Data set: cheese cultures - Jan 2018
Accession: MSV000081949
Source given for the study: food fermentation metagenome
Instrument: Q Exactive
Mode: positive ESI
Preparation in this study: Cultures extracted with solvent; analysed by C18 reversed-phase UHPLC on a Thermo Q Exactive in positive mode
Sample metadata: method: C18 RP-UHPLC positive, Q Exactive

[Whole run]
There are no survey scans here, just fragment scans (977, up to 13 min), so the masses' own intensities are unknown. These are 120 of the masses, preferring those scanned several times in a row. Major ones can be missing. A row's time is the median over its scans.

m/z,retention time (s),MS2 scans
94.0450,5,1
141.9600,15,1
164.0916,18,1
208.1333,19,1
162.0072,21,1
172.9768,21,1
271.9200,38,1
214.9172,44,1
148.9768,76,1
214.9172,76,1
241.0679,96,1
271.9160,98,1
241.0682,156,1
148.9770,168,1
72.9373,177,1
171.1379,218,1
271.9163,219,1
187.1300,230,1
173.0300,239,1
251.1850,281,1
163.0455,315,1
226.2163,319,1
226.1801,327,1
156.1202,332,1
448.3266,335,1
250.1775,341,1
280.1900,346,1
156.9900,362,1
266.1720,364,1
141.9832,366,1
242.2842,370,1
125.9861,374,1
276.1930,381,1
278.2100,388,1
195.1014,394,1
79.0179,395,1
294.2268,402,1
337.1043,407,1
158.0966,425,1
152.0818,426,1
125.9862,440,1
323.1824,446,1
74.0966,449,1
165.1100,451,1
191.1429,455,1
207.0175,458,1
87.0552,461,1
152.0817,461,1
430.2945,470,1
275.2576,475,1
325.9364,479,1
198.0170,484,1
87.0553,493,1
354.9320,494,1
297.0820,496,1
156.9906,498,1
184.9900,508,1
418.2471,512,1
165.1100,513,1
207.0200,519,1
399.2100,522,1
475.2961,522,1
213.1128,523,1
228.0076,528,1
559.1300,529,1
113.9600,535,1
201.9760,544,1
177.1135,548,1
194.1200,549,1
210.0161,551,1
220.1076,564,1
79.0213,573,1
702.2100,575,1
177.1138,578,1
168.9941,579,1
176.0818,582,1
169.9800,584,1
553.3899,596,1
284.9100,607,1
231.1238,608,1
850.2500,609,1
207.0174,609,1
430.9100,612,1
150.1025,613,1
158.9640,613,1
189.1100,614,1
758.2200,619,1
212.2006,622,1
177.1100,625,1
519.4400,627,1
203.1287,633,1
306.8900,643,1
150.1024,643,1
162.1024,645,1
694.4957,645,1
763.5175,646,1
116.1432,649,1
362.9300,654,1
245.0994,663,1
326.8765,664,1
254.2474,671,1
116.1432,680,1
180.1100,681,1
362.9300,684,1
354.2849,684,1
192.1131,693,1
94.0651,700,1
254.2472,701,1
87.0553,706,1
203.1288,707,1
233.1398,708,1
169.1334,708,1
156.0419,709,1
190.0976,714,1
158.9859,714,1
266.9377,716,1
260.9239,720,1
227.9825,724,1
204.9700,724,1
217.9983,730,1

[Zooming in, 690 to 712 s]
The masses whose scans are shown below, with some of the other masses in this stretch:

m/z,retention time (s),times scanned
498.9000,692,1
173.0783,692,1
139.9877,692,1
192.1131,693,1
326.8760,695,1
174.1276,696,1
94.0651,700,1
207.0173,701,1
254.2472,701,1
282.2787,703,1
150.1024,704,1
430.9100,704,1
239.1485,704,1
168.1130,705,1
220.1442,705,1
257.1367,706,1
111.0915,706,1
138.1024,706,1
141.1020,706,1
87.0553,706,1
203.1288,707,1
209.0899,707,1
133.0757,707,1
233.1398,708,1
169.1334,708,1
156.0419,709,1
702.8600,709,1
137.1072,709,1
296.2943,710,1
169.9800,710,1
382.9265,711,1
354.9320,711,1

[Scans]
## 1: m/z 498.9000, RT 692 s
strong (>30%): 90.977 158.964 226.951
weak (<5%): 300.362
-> Reads as salt cluster ion. (p = 0.96)

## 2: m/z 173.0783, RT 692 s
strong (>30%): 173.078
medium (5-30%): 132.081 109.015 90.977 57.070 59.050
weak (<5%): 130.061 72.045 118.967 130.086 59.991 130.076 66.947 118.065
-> Best ion formula, uncertain: C6H14NaO4+.

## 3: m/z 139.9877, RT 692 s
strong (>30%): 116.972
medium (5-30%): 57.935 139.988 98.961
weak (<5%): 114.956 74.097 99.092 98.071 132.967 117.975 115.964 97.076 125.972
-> Probably not a sample metabolite as such: nickel adduct ion, NiC4H6N2+. (p = 0.60)

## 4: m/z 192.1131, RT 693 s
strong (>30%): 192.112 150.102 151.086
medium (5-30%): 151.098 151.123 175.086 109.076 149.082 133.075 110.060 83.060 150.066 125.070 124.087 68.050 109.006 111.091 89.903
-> The ion is C10H14N3O+. (p = 0.98).
Assigned peaks: 192.112 precursor; 175.086 C10H11N2O+; 151.086 C8H11N2O+; 150.102 C8H12N3+; 150.066 C7H8N3O+; 133.075 C8H9N2+; 125.070 C6H9N2O+; 124.087 C6H10N3+; 111.091 C6H11N2+; 110.060 C6H8NO+; 109.076 C6H9N2+; 83.060 C4H7N2+; 68.050 C4H6N+

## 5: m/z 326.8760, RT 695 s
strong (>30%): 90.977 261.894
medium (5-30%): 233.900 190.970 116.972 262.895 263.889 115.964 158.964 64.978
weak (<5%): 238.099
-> Reads as inorganic or metal-containing ion. (p = 0.80)

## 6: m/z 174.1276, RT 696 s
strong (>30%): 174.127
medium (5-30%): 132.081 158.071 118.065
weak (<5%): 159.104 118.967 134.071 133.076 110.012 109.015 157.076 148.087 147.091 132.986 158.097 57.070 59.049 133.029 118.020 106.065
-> [M+H]+ of C12H15N; best candidate, uncertain: 2,2,4-Trimethyl-1,2-dihydroquinoline, CC1=CC(C)(C)Nc2ccccc21. (p = 0.60).
Candidates for C12H15N [M+H]+, with the chance of each: 2,2,4-Trimethyl-1,2-dihydroquinoline, CC1=CC(C)(C)Nc2ccccc21 0.60; other 0.40
Assigned peaks: 174.127 precursor; 159.104 C11H13N+•; 158.097 C11H12N+; 132.081 C9H10N+; 118.065 C8H8N+; 106.065 C7H8N+; 57.070 C4H9+

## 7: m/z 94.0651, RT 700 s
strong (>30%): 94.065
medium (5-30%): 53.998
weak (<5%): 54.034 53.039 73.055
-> Ion C6H8N+, likely [M+H]+ of C6H7N; structure open.

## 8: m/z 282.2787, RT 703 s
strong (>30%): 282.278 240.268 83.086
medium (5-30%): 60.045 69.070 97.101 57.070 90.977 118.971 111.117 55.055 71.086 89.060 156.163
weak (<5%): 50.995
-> The ion is C18H36NO+. (p = 1.00).
Candidates, with the chance of each: CCCCCCC=CCCCCCCCCNC(C)=O as [M+H]+ (in silico) 0.13; N-[(2S,3R)-3-hydroxyhexadecan-2-yl]acetamide, CCCCCCCCCCCCCC(O)C(C)NC(C)=O as [M+H-H2O]+ 0.08; other 0.79
Assigned peaks: 282.278 precursor; 240.268 C16H34N+; 111.117 C8H15+; 97.101 C7H13+; 83.086 C6H11+; 71.086 C5H11+; 69.070 C5H9+; 60.045 C2H6NO+; 57.070 C4H9+; 55.055 C4H7+

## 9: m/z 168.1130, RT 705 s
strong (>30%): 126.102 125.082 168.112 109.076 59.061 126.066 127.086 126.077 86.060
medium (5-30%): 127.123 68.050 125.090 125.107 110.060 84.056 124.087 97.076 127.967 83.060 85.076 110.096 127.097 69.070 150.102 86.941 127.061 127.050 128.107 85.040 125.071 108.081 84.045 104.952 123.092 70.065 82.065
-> The ion is C8H14N3O+. (p = 0.96).
Assigned peaks: 168.112 precursor; 150.102 C8H12N3+; 128.107 C7H14NO+; 127.086 C6H11N2O+; 126.102 C6H12N3+; 126.066 C5H8N3O+; 125.107 C7H13N2+; 125.071 C6H9N2O+; 124.087 C6H10N3+; 123.092 C7H11N2+; 110.096 C7H12N+; 110.060 C6H8NO+; 109.076 C6H9N2+; 108.081 C7H10N+; 97.076 C5H9N2+; 86.060 C4H8NO+; 85.076 C4H9N2+; 85.040 C3H5N2O+; 84.056 C3H6N3+; 84.045 C4H6NO+; 83.060 C4H7N2+; 82.065 C5H8N+; 70.065 C4H8N+; 69.070 C5H9+; 68.050 C4H6N+; 59.061 C2H7N2+

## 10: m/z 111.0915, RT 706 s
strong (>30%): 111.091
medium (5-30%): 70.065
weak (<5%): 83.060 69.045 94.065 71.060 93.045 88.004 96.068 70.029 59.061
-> The ion is C6H11N2+. (p = 1.00).
Assigned peaks: 111.091 precursor; 94.065 C6H8N+; 83.060 C4H7N2+; 71.060 C3H7N2+; 70.065 C4H8N+; 69.045 C3H5N2+

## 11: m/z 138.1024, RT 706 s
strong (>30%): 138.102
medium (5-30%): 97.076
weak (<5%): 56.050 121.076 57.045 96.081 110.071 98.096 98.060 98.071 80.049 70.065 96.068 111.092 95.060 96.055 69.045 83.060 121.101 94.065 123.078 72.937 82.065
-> The ion is C7H12N3+. (p = 1.00).
Assigned peaks: 138.102 precursor; 121.076 C7H9N2+; 111.092 C6H11N2+; 110.071 C5H8N3+; 98.096 C6H12N+; 98.071 C4H8N3+; 97.076 C5H9N2+; 96.081 C6H10N+; 96.055 C4H6N3+; 95.060 C5H7N2+; 94.065 C6H8N+; 83.060 C4H7N2+; 82.065 C5H8N+; 80.049 C5H6N+; 70.065 C4H8N+; 69.045 C3H5N2+; 57.045 C2H5N2+; 56.050 C3H6N+

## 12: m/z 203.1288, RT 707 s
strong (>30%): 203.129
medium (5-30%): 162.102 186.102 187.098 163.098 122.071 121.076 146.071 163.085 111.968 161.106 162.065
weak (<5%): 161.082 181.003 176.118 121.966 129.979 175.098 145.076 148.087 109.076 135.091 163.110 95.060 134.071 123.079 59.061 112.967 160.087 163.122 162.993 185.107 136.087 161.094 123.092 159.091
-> The ion is C11H15N4+. (p = 0.93).
Assigned peaks: 203.129 precursor; 187.098 C10H11N4+; 186.102 C11H12N3+; 176.118 C10H14N3+; 175.098 C9H11N4+; 163.122 C10H15N2+; 163.110 C9H13N3+•; 163.098 C8H11N4+; 162.102 C9H12N3+; 161.082 C8H9N4+; 160.087 C9H10N3+; 159.091 C10H11N2+; 148.087 C8H10N3+; 146.071 C8H8N3+; 145.076 C9H9N2+; 136.087 C7H10N3+; 135.091 C8H11N2+; 134.071 C7H8N3+; 123.092 C7H11N2+; 122.071 C6H8N3+; 121.076 C7H9N2+; 109.076 C6H9N2+; 95.060 C5H7N2+; 59.061 C2H7N2+

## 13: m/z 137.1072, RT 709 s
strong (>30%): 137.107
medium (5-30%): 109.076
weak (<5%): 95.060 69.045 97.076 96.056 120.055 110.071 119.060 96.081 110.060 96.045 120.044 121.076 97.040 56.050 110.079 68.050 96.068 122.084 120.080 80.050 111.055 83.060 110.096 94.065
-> The ion is C8H13N2+. (p = 1.00).
Assigned peaks: 137.107 precursor; 122.084 C7H10N2+•; 121.076 C7H9N2+; 120.080 C8H10N+; 110.096 C7H12N+; 109.076 C6H9N2+; 97.076 C5H9N2+; 96.081 C6H10N+; 95.060 C5H7N2+; 94.065 C6H8N+; 83.060 C4H7N2+; 80.050 C5H6N+; 69.045 C3H5N2+; 68.050 C4H6N+; 56.050 C3H6N+

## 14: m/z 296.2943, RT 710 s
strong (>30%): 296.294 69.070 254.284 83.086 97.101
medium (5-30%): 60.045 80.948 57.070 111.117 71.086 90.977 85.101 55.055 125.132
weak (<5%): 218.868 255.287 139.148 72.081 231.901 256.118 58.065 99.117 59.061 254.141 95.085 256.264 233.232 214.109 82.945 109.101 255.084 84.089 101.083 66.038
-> The ion is C19H38NO+. (p = 1.00).
Assigned peaks: 296.294 precursor; 254.284 C17H36N+; 139.148 C10H19+; 125.132 C9H17+; 111.117 C8H15+; 99.117 C7H15+; 97.101 C7H13+; 85.101 C6H13+; 83.086 C6H11+; 72.081 C4H10N+; 71.086 C5H11+; 69.070 C5H9+; 60.045 C2H6NO+; 58.065 C3H8N+; 57.070 C4H9+; 55.055 C4H7+

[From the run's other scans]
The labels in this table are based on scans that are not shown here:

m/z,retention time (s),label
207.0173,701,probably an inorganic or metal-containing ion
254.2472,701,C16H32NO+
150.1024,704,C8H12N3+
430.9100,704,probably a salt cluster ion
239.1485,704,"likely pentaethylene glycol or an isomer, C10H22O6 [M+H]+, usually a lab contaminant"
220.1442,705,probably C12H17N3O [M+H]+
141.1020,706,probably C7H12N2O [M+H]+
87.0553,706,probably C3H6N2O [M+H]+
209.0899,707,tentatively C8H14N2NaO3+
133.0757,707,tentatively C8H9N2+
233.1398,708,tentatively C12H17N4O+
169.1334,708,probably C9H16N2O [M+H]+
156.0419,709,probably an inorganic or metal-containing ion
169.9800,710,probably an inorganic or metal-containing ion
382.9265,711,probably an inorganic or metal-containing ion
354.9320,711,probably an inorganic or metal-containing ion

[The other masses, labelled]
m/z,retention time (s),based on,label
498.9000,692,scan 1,probably a salt cluster ion
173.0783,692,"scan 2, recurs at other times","tentatively C6H14NaO4+ (perhaps background, or a peak's tail)"
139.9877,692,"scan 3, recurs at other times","probably a nickel adduct ion (perhaps background, or a peak's tail)"
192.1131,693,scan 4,C10H14N3O+
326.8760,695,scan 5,probably an inorganic or metal-containing ion
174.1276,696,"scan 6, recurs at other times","tentatively 2,2,4-Trimethyl-1,2-dihydroquinoline, C12H15N [M+H]+, usually a lab contaminant (perhaps background, or a peak's tail)"
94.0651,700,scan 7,probably C6H7N [M+H]+
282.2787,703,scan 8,C18H36NO+
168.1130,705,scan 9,C8H14N3O+
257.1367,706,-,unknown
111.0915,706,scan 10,C6H11N2+
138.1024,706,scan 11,C7H12N3+
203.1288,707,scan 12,C11H15N4+
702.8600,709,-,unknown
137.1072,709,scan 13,C8H13N2+
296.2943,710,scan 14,C19H38NO+